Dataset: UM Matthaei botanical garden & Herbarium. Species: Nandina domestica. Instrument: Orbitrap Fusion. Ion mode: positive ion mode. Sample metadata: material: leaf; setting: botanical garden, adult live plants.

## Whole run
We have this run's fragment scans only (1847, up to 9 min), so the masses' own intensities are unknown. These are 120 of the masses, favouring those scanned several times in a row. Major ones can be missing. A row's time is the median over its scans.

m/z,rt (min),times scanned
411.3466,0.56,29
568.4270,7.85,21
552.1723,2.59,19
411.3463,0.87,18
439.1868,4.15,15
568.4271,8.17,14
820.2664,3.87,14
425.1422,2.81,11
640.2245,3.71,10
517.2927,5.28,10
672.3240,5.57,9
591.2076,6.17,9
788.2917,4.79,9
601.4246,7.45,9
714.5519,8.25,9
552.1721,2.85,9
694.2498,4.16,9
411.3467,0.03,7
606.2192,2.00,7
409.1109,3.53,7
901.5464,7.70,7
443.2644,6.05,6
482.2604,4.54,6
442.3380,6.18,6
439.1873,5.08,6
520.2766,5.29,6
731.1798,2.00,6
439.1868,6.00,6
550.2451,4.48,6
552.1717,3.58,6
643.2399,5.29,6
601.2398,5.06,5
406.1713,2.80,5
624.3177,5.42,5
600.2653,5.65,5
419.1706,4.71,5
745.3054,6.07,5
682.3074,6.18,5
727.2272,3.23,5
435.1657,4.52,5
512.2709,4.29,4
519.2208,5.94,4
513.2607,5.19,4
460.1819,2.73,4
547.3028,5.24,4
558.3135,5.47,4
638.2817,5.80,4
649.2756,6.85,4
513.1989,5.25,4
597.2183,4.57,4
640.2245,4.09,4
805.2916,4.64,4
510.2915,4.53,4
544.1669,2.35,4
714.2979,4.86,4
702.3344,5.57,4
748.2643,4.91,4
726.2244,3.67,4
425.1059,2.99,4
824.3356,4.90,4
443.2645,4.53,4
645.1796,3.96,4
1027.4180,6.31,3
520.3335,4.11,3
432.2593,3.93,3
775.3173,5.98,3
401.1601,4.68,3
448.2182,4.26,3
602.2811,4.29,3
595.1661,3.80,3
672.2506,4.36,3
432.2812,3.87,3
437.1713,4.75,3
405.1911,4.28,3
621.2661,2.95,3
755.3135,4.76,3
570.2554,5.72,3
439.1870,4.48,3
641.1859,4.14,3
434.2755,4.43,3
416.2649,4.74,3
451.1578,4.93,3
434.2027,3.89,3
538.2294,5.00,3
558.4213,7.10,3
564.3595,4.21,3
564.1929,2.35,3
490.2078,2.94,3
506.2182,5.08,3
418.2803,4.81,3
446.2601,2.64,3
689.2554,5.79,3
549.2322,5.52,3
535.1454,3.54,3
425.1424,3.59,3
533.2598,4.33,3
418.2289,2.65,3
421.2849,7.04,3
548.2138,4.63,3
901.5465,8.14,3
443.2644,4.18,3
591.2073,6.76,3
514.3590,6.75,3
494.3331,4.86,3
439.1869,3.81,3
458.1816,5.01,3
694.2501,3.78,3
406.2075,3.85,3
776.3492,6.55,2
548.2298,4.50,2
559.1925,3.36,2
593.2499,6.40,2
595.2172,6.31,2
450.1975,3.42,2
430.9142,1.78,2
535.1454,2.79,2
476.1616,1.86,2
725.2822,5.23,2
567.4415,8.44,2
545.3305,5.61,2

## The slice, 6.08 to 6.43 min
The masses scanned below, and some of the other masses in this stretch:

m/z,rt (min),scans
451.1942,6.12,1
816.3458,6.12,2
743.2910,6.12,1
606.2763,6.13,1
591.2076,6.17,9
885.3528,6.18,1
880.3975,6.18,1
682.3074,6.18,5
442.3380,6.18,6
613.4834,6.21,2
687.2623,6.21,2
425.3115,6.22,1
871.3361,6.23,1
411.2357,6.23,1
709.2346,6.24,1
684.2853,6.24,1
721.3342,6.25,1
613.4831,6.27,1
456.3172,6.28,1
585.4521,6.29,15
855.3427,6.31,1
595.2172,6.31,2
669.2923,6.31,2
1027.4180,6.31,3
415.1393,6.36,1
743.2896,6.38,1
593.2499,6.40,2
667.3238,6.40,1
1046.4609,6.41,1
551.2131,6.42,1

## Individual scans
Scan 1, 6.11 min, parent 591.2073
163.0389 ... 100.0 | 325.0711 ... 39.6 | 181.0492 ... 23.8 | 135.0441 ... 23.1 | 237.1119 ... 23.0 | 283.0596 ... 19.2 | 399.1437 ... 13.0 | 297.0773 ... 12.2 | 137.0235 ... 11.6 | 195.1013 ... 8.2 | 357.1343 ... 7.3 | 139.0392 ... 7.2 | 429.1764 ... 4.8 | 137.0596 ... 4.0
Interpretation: Ion C29H35O13+, likely [M+H]+ of C29H34O13; structure open.
Peaks:
135.0441 C8H7O2+
137.0235 C7H5O3+
139.0392 C7H7O3+
163.0389 C9H7O3+
181.0492 C9H9O4+
195.1013 C11H15O3+
237.1119 C13H17O4+
283.0596 C16H11O5+
297.0773 C17H13O5+
325.0711 C18H13O6+
357.1343 C20H21O6+
399.1437 C22H23O7+
429.1764 C20H29O10+

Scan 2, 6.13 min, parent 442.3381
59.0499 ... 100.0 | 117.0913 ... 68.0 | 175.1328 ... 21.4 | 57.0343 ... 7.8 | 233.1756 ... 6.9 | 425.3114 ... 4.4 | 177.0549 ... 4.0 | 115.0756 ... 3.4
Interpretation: [M+NH4]+ of C21H44O8, probably PPG (7), CC(O)COC(C)COC(C)COC(C)COC(C)COC(C)COC(C)CO. Class: Organooxygen compounds.
Candidates for C21H44O8 [M+NH4]+, with the chance of each:
PPG (7), CC(O)COC(C)COC(C)COC(C)COC(C)COC(C)COC(C)CO 86%
CC(O)COCC(C)OCC(C)OCC(C)OCC(C)OCC(C)OCC(C)O 3%
other 11%
Peaks:
57.0343 C3H5O+
59.0499 C3H7O+
117.0913 C6H13O2+
175.1328 C9H19O3+
233.1756 C12H25O4+
425.3114 C21H45O8+ (loss of NH3)

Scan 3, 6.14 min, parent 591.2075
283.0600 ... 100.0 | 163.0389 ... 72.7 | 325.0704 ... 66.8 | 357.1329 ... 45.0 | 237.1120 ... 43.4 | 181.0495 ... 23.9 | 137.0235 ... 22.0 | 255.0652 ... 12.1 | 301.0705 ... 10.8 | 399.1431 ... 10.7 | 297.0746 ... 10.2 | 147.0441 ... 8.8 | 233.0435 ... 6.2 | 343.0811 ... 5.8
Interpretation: Ion C29H35O13+, likely [M+H]+ of C29H34O13; structure open.
Peaks:
137.0235 C7H5O3+
147.0441 C9H7O2+
163.0389 C9H7O3+
181.0495 C9H9O4+
233.0435 C12H9O5+
237.1120 C13H17O4+
255.0652 C15H11O4+
283.0600 C16H11O5+
297.0746 C17H13O5+
301.0705 C16H13O6+
325.0704 C18H13O6+
343.0811 C18H15O7+
357.1329 C20H21O6+
399.1431 C22H23O7+

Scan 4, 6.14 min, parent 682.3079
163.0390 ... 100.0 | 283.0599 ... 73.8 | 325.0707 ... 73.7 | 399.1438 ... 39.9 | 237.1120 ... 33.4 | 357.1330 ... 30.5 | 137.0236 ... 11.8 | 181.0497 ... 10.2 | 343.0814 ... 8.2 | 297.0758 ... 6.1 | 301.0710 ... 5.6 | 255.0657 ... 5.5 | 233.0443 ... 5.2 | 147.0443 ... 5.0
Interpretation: Tentative composition C33H48NO14+.
Peaks:
137.0236 C7H5O3+
147.0443 C9H7O2+
163.0390 C9H7O3+
181.0497 C9H9O4+
233.0443 C12H9O5+
237.1120 C13H17O4+
255.0657 C15H11O4+
283.0599 C16H11O5+
297.0758 C17H13O5+
301.0710 C16H13O6+
325.0707 C18H13O6+
343.0814 C18H15O7+
357.1330 C20H21O6+
399.1438 C22H23O7+

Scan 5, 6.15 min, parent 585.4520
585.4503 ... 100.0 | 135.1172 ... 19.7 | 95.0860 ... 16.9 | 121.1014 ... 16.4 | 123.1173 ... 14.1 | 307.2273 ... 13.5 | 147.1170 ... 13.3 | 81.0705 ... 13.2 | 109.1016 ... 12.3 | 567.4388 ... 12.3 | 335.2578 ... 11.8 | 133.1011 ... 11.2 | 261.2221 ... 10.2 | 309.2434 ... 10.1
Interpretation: Composition C37H61O5+; not identified further.
Peaks:
81.0705 C6H9+
95.0860 C7H11+
109.1016 C8H13+
121.1014 C9H13+
123.1173 C9H15+
133.1011 C10H13+
135.1172 C10H15+
147.1170 C11H15+
261.2221 C18H29O+
307.2273 C19H31O3+
309.2434 C19H33O3+
335.2578 C21H35O3+
567.4388 C37H59O4+ (loss of H2O)
585.4503 precursor

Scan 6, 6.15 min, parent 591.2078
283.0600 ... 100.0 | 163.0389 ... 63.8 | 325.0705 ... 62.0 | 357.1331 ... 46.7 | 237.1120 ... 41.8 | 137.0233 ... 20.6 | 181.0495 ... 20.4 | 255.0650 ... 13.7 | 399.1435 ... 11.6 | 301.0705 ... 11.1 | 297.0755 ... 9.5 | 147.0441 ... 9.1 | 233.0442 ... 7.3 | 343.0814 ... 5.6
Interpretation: Ion C29H35O13+, likely [M+H]+ of C29H34O13; structure open.
Peaks:
137.0233 C7H5O3+
147.0441 C9H7O2+
163.0389 C9H7O3+
181.0495 C9H9O4+
233.0442 C12H9O5+
237.1120 C13H17O4+
255.0650 C15H11O4+
283.0600 C16H11O5+
297.0755 C17H13O5+
301.0705 C16H13O6+
325.0705 C18H13O6+
343.0814 C18H15O7+
357.1331 C20H21O6+
399.1435 C22H23O7+

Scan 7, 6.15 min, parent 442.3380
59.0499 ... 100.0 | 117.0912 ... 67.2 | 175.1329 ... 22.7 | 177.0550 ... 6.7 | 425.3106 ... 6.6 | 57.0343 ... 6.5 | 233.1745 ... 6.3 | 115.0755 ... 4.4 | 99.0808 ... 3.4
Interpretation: [M+NH4]+ of C21H44O8, probably PPG (7), CC(O)COC(C)COC(C)COC(C)COC(C)COC(C)COC(C)CO. Class: Organooxygen compounds.
Candidates for C21H44O8 [M+NH4]+, with the chance of each:
PPG (7), CC(O)COC(C)COC(C)COC(C)COC(C)COC(C)COC(C)CO 86%
CC(O)COCC(C)OCC(C)OCC(C)OCC(C)OCC(C)OCC(C)O 3%
other 11%
Peaks:
57.0343 C3H5O+
59.0499 C3H7O+
115.0755 C6H11O2+
117.0912 C6H13O2+
175.1329 C9H19O3+
233.1745 C12H25O4+
425.3106 C21H45O8+ (loss of NH3)

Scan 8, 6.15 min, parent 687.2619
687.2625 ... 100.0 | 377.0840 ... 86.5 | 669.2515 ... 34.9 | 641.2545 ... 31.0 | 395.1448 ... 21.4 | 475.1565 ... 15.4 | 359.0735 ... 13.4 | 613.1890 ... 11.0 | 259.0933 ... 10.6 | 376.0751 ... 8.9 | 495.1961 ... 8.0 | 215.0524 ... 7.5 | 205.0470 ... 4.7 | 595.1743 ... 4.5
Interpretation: Ion C33H44NaO14+, likely [M+Na]+ of C33H44O14; structure open.
Peaks:
205.0470 C9H10NaO4+
215.0524 C7H12NaO6+
259.0933 C13H16NaO4+
359.0735 C16H16NaO8+
377.0840 C16H18NaO9+
395.1448 C21H24NaO6+
475.1565 C22H28NaO10+
613.1890 C29H34NaO13+ (loss of C4H10O)
641.2545 C32H42NaO12+ (loss of CH2O2)
669.2515 C33H42NaO13+ (loss of H2O)
687.2625 precursor

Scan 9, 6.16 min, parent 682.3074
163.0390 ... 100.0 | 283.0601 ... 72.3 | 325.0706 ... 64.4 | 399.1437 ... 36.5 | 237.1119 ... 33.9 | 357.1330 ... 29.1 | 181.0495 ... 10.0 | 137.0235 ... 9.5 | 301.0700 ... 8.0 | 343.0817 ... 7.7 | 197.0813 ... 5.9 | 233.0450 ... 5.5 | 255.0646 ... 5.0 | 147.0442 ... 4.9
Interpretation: Comes out with scan 8, and the two masses fit one molecule, C33H44O14, as [M+Na]+ there and [M+NH4]+ here. So this ion is probably C33H48NO14+.
Peaks:
137.0235 C7H5O3+
147.0442 C9H7O2+
163.0390 C9H7O3+
181.0495 C9H9O4+
197.0813 C10H13O4+
233.0450 C12H9O5+
237.1119 C13H17O4+
255.0646 C15H11O4+
283.0601 C16H11O5+
301.0700 C16H13O6+
325.0706 C18H13O6+
343.0817 C18H15O7+
357.1330 C20H21O6+
399.1437 C22H23O7+

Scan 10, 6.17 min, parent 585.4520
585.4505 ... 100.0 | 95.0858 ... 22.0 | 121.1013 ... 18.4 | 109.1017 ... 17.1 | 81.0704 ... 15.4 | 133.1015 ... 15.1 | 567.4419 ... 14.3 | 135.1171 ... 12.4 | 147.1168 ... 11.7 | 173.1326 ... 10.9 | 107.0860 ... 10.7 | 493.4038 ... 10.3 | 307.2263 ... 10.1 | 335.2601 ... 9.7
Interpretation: Tentative composition C37H61O5+.
Peaks:
81.0704 C6H9+
95.0858 C7H11+
107.0860 C8H11+
109.1017 C8H13+
121.1013 C9H13+
133.1015 C10H13+
135.1171 C10H15+
147.1168 C11H15+
173.1326 C13H17+
307.2263 C19H31O3+
335.2601 C21H35O3+
493.4038 C34H53O2+ (loss of C3H8O3)
567.4419 C37H59O4+ (loss of H2O)
585.4505 precursor

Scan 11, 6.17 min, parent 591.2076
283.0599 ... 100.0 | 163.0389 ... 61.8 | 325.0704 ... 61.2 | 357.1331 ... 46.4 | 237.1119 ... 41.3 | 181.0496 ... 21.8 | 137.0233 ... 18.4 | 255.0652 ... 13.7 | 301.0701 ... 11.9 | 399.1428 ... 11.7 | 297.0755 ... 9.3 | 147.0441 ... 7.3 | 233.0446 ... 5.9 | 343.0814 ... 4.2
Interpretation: Ion C29H35O13+, likely [M+H]+ of C29H34O13; structure open.
Peaks:
137.0233 C7H5O3+
147.0441 C9H7O2+
163.0389 C9H7O3+
181.0496 C9H9O4+
233.0446 C12H9O5+
237.1119 C13H17O4+
255.0652 C15H11O4+
283.0599 C16H11O5+
297.0755 C17H13O5+
301.0701 C16H13O6+
325.0704 C18H13O6+
343.0814 C18H15O7+
357.1331 C20H21O6+
399.1428 C22H23O7+

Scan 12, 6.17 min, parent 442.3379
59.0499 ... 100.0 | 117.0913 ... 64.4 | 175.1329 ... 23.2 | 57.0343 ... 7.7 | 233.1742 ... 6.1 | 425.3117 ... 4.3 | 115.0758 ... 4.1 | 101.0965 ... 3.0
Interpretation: [M+NH4]+ of C21H44O8, probably PPG (7), CC(O)COC(C)COC(C)COC(C)COC(C)COC(C)COC(C)CO. Class: Organooxygen compounds.
Candidates for C21H44O8 [M+NH4]+, with the chance of each:
PPG (7), CC(O)COC(C)COC(C)COC(C)COC(C)COC(C)COC(C)CO 86%
CC(O)COCC(C)OCC(C)OCC(C)OCC(C)OCC(C)OCC(C)O 3%
other 11%
Peaks:
57.0343 C3H5O+
59.0499 C3H7O+
115.0758 C6H11O2+
117.0913 C6H13O2+
175.1329 C9H19O3+
233.1742 C12H25O4+
425.3117 C21H45O8+ (loss of NH3)

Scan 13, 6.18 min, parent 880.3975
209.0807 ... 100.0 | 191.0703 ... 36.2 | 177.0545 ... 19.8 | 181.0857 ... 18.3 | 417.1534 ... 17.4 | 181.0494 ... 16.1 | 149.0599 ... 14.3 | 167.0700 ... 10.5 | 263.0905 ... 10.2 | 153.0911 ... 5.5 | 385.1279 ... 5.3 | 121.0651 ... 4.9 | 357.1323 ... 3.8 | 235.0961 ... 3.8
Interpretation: Tentative composition C43H62NO18+.
Peaks:
121.0651 C8H9O+
149.0599 C9H9O2+
153.0911 C9H13O2+
167.0700 C9H11O3+
177.0545 C10H9O3+
181.0494 C9H9O4+
181.0857 C10H13O3+
191.0703 C11H11O3+
209.0807 C11H13O4+
263.0905 C14H15O5+
385.1279 C21H21O7+
417.1534 C22H25O8+

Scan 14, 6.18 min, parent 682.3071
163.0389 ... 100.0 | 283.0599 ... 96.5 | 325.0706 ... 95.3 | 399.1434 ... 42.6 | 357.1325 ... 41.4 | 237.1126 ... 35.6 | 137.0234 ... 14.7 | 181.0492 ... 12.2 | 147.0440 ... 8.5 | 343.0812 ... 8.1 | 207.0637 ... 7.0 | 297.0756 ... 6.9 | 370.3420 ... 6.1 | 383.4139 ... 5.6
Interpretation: Comes out with scan 8, and together they fit one molecule, C33H44O14, as [M+Na]+ there and [M+NH4]+ here. So this ion is probably C33H48NO14+.
Peaks:
137.0234 C7H5O3+
147.0440 C9H7O2+
163.0389 C9H7O3+
181.0492 C9H9O4+
237.1126 C13H17O4+
283.0599 C16H11O5+
297.0756 C17H13O5+
325.0706 C18H13O6+
343.0812 C18H15O7+
357.1325 C20H21O6+
399.1434 C22H23O7+

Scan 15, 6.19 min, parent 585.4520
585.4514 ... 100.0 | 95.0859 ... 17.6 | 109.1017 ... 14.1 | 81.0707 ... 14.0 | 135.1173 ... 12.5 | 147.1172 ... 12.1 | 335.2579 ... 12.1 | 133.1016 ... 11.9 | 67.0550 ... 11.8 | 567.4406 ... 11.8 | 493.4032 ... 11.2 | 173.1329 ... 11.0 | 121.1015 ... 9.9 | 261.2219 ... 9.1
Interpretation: Composition C37H61O5+; not identified further.
Peaks:
67.0550 C5H7+
81.0707 C6H9+
95.0859 C7H11+
109.1017 C8H13+
121.1015 C9H13+
133.1016 C10H13+
135.1173 C10H15+
147.1172 C11H15+
173.1329 C13H17+
261.2219 C18H29O+
335.2579 C21H35O3+
493.4032 C34H53O2+ (loss of C3H8O3)
567.4406 C37H59O4+ (loss of H2O)
585.4514 precursor

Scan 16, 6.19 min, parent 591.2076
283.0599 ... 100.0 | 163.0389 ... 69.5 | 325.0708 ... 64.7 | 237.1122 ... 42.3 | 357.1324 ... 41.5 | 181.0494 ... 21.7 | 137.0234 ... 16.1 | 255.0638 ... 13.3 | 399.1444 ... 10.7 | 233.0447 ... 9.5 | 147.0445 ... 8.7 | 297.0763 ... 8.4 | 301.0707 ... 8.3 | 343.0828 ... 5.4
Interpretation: Ion C29H35O13+, likely [M+H]+ of C29H34O13; structure open.
Peaks:
137.0234 C7H5O3+
147.0445 C9H7O2+
163.0389 C9H7O3+
181.0494 C9H9O4+
233.0447 C12H9O5+
237.1122 C13H17O4+
283.0599 C16H11O5+
297.0763 C17H13O5+
301.0707 C16H13O6+
325.0708 C18H13O6+
343.0828 C18H15O7+
357.1324 C20H21O6+
399.1444 C22H23O7+

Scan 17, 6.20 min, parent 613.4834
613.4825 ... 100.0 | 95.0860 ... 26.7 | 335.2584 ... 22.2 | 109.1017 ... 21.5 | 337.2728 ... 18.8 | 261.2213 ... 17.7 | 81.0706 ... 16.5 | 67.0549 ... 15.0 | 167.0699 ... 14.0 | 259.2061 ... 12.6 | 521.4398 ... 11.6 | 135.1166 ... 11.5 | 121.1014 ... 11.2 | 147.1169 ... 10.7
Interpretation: Ion C39H65O5+, likely [M+H]+ of C39H64O5; structure open. Class: Glycerolipids.
Peaks:
67.0549 C5H7+
81.0706 C6H9+
95.0860 C7H11+
109.1017 C8H13+
121.1014 C9H13+
135.1166 C10H15+
147.1169 C11H15+
167.0699 C9H11O3+
259.2061 C18H27O+
261.2213 C18H29O+
335.2584 C21H35O3+
337.2728 C21H37O3+
613.4825 precursor

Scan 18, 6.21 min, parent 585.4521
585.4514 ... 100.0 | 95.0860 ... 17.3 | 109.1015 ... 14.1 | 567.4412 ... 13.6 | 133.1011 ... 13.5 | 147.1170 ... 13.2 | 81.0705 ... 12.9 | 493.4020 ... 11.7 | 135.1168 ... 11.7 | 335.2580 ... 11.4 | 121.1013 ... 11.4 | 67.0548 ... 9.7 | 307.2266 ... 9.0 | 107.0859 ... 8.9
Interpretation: Composition C37H61O5+; not identified further.
Peaks:
67.0548 C5H7+
81.0705 C6H9+
95.0860 C7H11+
107.0859 C8H11+
109.1015 C8H13+
121.1013 C9H13+
133.1011 C10H13+
135.1168 C10H15+
147.1170 C11H15+
307.2266 C19H31O3+
335.2580 C21H35O3+
493.4020 C34H53O2+ (loss of C3H8O3)
567.4412 C37H59O4+ (loss of H2O)
585.4514 precursor

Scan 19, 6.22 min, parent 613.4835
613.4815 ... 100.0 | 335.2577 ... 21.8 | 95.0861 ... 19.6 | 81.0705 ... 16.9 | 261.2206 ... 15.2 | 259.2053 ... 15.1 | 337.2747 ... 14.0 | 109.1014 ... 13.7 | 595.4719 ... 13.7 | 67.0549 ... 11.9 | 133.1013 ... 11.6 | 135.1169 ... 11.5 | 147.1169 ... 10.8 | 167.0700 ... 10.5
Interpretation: Ion C39H65O5+, likely [M+H]+ of C39H64O5; structure open. Class: Glycerolipids.
Peaks:
67.0549 C5H7+
81.0705 C6H9+
95.0861 C7H11+
109.1014 C8H13+
133.1013 C10H13+
135.1169 C10H15+
147.1169 C11H15+
167.0700 C9H11O3+
259.2053 C18H27O+
261.2206 C18H29O+
335.2577 C21H35O3+
337.2747 C21H37O3+
595.4719 C39H63O4+ (loss of H2O)
613.4815 precursor

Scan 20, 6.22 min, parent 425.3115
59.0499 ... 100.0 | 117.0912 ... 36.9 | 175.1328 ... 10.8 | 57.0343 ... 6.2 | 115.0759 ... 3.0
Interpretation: Comes out with scan 2, and together they fit one molecule, C21H44O8, as [M+NH4]+ there and [M+H]+ here. [M+H]+ of PPG (7) (C21H44O8); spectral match. CC(O)COC(C)COC(C)COC(C)COC(C)COC(C)COC(C)CO. Class: Organic oxygen compounds > Organooxygen compounds.
Peaks:
57.0343 C3H5O+
59.0499 C3H7O+
115.0759 C6H11O2+
117.0912 C6H13O2+
175.1328 C9H19O3+

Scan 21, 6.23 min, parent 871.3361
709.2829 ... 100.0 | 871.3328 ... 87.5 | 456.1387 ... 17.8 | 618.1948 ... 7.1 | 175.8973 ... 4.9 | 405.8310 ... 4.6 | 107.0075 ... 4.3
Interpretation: Tentative composition C42H56NaO18+.
Peaks:
456.1387 C22H25NaO9+•
709.2829 C36H46NaO13+
871.3328 precursor

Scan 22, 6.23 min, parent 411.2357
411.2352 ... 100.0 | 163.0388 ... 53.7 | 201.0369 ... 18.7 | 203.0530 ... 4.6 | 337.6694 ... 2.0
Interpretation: Tentative composition C20H36NaO7+.
Peaks:
163.0388 C9H7O3+
201.0369 C6H10NaO6+
203.0530 C6H12NaO6+
411.2352 precursor

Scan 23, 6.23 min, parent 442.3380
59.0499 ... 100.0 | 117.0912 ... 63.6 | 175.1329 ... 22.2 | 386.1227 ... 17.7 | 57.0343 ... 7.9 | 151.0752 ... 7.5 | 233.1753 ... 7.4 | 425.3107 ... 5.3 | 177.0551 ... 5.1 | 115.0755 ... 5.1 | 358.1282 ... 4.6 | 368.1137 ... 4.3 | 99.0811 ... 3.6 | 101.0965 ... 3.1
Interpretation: [M+NH4]+ of C21H44O8, probably PPG (7), CC(O)COC(C)COC(C)COC(C)COC(C)COC(C)COC(C)CO. Class: Organooxygen compounds.
Candidates for C21H44O8 [M+NH4]+, with the chance of each:
PPG (7), CC(O)COC(C)COC(C)COC(C)COC(C)COC(C)COC(C)CO 84%
CC(O)COCC(C)OCC(C)OCC(C)OCC(C)OCC(C)OCC(C)O 3%
other 13%
Peaks:
57.0343 C3H5O+
59.0499 C3H7O+
115.0755 C6H11O2+
117.0912 C6H13O2+
151.0752 C9H11O2+
175.1329 C9H19O3+
233.1753 C12H25O4+
425.3107 C21H45O8+ (loss of NH3)

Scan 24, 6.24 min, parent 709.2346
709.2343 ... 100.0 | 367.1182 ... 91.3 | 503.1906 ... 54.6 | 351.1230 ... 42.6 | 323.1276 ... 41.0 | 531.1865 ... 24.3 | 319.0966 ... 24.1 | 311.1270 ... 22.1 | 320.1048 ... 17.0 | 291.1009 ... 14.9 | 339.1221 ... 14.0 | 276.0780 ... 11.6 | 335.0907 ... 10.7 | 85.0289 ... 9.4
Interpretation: Tentative composition C33H41O17+.
Peaks:
85.0289 C4H5O2+
276.0780 C18H12O3+•
291.1009 C19H15O3+
311.1270 C19H19O4+
319.0966 C20H15O4+
320.1048 C20H16O4+•
323.1276 C20H19O4+
335.0907 C20H15O5+
339.1221 C20H19O5+
351.1230 C21H19O5+
367.1182 C21H19O6+
503.1906 C26H31O10+
531.1865 C27H31O11+
709.2343 precursor

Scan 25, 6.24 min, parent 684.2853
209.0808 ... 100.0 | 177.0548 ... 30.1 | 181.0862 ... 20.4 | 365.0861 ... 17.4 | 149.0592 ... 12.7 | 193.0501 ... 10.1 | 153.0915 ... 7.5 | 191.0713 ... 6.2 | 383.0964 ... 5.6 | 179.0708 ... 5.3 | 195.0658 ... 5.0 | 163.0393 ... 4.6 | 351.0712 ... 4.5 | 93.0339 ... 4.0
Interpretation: Ion C32H46NO15+, likely [M+NH4]+ of C32H42O15; structure open.
Peaks:
93.0339 C6H5O+
149.0592 C9H9O2+
153.0915 C9H13O2+
163.0393 C9H7O3+
177.0548 C10H9O3+
179.0708 C10H11O3+
181.0862 C10H13O3+
191.0713 C11H11O3+
193.0501 C10H9O4+
195.0658 C10H11O4+
209.0808 C11H13O4+
351.0712 C16H15O9+
365.0861 C17H17O9+
383.0964 C17H19O10+

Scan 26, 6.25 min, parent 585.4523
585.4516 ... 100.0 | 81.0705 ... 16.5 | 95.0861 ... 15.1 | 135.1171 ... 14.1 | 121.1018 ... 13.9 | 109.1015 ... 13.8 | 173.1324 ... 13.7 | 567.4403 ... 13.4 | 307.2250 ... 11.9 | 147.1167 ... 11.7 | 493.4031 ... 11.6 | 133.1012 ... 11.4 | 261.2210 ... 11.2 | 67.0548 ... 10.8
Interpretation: Composition C37H61O5+; not identified further.
Peaks:
67.0548 C5H7+
81.0705 C6H9+
95.0861 C7H11+
109.1015 C8H13+
121.1018 C9H13+
133.1012 C10H13+
135.1171 C10H15+
147.1167 C11H15+
173.1324 C13H17+
261.2210 C18H29O+
493.4031 C34H53O2+ (loss of C3H8O3)
567.4403 C37H59O4+ (loss of H2O)
585.4516 precursor

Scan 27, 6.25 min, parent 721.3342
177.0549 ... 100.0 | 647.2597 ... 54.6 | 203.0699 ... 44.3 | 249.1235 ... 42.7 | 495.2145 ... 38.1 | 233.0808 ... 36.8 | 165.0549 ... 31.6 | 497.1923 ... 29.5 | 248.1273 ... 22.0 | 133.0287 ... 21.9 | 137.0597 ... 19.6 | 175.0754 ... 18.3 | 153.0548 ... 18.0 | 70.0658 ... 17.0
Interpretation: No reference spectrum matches. Ranked ion formulas (unconfirmed): C39H49N2O11+ 0.09. Low-mass fragments fit 153.0548 C8H9O3+, 70.0658 C4H8N+. Commonly read as 70.0658 (proline immonium), though other structures fit.

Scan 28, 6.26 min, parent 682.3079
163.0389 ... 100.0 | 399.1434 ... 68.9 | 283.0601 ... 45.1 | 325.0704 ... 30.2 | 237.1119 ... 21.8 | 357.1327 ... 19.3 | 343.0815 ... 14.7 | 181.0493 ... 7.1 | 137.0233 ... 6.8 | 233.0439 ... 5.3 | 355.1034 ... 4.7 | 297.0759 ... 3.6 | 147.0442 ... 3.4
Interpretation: Elutes with scan 8, and the two masses fit one molecule, C33H44O14, as [M+Na]+ there and [M+NH4]+ here. So this ion is probably C33H48NO14+.
Peaks:
137.0233 C7H5O3+
163.0389 C9H7O3+
181.0493 C9H9O4+
233.0439 C12H9O5+
237.1119 C13H17O4+
283.0601 C16H11O5+
325.0704 C18H13O6+
343.0815 C18H15O7+
355.1034 C16H19O9+
357.1327 C20H21O6+
399.1434 C22H23O7+

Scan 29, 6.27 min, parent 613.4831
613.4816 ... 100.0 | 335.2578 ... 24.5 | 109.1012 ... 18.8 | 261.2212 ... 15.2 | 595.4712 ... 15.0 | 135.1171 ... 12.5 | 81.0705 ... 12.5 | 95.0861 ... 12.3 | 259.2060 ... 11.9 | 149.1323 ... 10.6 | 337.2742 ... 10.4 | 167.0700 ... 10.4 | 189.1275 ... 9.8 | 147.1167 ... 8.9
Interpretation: Ion C39H65O5+, likely [M+H]+ of C39H64O5; structure open. Class: Glycerolipids.
Peaks:
81.0705 C6H9+
95.0861 C7H11+
109.1012 C8H13+
135.1171 C10H15+
147.1167 C11H15+
149.1323 C11H17+
167.0700 C9H11O3+
189.1275 C13H17O+
259.2060 C18H27O+
261.2212 C18H29O+
335.2578 C21H35O3+
337.2742 C21H37O3+
595.4712 C39H63O4+ (loss of H2O)
613.4816 precursor

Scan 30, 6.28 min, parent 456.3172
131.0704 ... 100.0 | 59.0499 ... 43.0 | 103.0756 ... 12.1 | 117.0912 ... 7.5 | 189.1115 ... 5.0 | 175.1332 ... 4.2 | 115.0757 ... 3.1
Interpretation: Ion C21H46NO9+, likely [M+NH4]+ of C21H42O9; structure open. Class: Organooxygen compounds.
Candidates for C21H42O9 [M+NH4]+, with the chance of each:
CC(O)COC(C)COC(C)COC(C)COC(C)COC(C)COC(C)C(=O)O (in silico) 15%
CC(O)COC(C)COC(C)COC(C)COC(C)COC(C)COCCC(=O)O 5%
other 80%
Peaks:
59.0499 C3H7O+
103.0756 C5H11O2+
117.0912 C6H13O2+
131.0704 C6H11O3+
175.1332 C9H19O3+
189.1115 C9H17O4+

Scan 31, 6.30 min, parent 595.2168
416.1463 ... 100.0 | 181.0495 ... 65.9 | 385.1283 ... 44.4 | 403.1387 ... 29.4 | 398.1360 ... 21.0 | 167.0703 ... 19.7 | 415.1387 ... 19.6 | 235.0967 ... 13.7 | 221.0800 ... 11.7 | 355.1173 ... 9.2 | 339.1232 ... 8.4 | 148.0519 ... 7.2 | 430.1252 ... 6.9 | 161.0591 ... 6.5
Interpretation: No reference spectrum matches. Ranked ion formulas (unconfirmed): C32H35O11+ 0.57. If right, neutral C32H34O11, [M+H]+. Assuming C32H35O11+: peaks explained: 415.1387 C22H23O8+, 403.1387 C21H23O8+, 385.1283 C21H21O7+, 355.1173 C20H19O6+, 339.1232 C20H19O5+, 235.0967 C13H15O4+, 221.0800 C12H13O4+, 181.0495 C9H9O4+, 167.0703 C9H11O3+, 161.0591 C10H9O2+.

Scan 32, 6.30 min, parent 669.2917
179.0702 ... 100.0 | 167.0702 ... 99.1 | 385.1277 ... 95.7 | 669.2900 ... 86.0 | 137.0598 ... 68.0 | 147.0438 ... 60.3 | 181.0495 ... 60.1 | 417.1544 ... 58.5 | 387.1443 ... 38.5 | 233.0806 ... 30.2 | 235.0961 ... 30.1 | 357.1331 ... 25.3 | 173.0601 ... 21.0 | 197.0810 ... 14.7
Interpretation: Tentative composition C36H45O12+.
Peaks:
137.0598 C8H9O2+
147.0438 C9H7O2+
167.0702 C9H11O3+
173.0601 C11H9O2+
179.0702 C10H11O3+
181.0495 C9H9O4+
197.0810 C10H13O4+
233.0806 C13H13O4+
235.0961 C13H15O4+
357.1331 C20H21O6+
385.1277 C21H21O7+
387.1443 C21H23O7+
417.1544 C22H25O8+
669.2900 precursor

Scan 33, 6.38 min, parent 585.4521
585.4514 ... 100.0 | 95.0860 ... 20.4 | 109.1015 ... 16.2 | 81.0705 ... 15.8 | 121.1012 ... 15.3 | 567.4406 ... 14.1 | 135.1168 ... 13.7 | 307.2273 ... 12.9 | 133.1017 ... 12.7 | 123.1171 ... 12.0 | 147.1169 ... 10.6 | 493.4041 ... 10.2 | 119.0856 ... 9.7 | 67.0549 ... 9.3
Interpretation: Composition C37H61O5+; not identified further.
Peaks:
67.0549 C5H7+
81.0705 C6H9+
95.0860 C7H11+
109.1015 C8H13+
119.0856 C9H11+
121.1012 C9H13+
123.1171 C9H15+
133.1017 C10H13+
135.1168 C10H15+
147.1169 C11H15+
307.2273 C19H31O3+
493.4041 C34H53O2+ (loss of C3H8O3)
567.4406 C37H59O4+ (loss of H2O)
585.4514 precursor

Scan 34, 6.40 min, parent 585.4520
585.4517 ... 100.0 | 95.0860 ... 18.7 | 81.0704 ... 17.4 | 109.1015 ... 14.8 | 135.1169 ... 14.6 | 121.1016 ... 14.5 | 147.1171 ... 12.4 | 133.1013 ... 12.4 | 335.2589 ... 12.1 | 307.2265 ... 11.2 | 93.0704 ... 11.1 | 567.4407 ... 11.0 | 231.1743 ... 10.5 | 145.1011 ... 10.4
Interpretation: Composition C37H61O5+; not identified further.
Peaks:
81.0704 C6H9+
93.0704 C7H9+
95.0860 C7H11+
109.1015 C8H13+
121.1016 C9H13+
133.1013 C10H13+
135.1169 C10H15+
145.1011 C11H13+
147.1171 C11H15+
231.1743 C16H23O+
307.2265 C19H31O3+
335.2589 C21H35O3+
567.4407 C37H59O4+ (loss of H2O)
585.4517 precursor

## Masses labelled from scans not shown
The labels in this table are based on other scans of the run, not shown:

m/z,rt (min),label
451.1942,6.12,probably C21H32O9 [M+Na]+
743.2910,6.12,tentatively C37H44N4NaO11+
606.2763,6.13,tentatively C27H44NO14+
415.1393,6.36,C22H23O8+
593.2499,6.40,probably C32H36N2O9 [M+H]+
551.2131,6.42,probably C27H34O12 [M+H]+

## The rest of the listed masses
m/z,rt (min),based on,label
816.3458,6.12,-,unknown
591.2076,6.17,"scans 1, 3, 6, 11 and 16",probably C29H34O13 [M+H]+
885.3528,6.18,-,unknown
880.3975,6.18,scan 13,tentatively C43H62NO18+
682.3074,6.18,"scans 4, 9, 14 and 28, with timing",probably [M+NH4]+ of the molecule that gives 687.2623 (C33H44O14)
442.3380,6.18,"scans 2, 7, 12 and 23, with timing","probably [M+NH4]+ of the molecule that gives 425.3115 (putatively PPG (7)), usually a lab contaminant"
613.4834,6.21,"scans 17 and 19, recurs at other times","probably C39H64O5 [M+H]+ (perhaps background, or a peak's tail)"
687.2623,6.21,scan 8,probably C33H44O14 [M+Na]+
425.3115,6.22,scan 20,"putatively PPG (7), C21H44O8 [M+H]+, usually a lab contaminant"
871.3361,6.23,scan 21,tentatively C42H56NaO18+
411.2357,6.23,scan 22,tentatively C20H36NaO7+
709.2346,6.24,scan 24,tentatively C33H41O17+
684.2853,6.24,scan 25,probably C32H42O15 [M+NH4]+
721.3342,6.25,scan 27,unknown
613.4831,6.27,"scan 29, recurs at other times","probably C39H64O5 [M+H]+ (perhaps background, or a peak's tail)"
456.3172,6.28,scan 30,probably C21H42O9 [M+NH4]+
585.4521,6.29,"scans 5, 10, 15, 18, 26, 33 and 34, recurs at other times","C37H61O5+ (perhaps background, or a peak's tail)"
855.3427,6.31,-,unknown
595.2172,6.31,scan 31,unknown
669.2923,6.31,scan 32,tentatively C36H45O12+
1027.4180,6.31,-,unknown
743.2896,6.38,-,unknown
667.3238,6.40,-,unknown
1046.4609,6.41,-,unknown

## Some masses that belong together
- At 6.21 min, 2 masses probably come from one molecule, C33H44O14: 687.2623 [M+Na]+ and 682.3074 [M+NH4]+.
- At 6.22 min, 2 masses probably come from one molecule, putatively PPG (7) (C21H44O8), usually a lab contaminant: 425.3115 [M+H]+ and 442.3380 [M+NH4]+.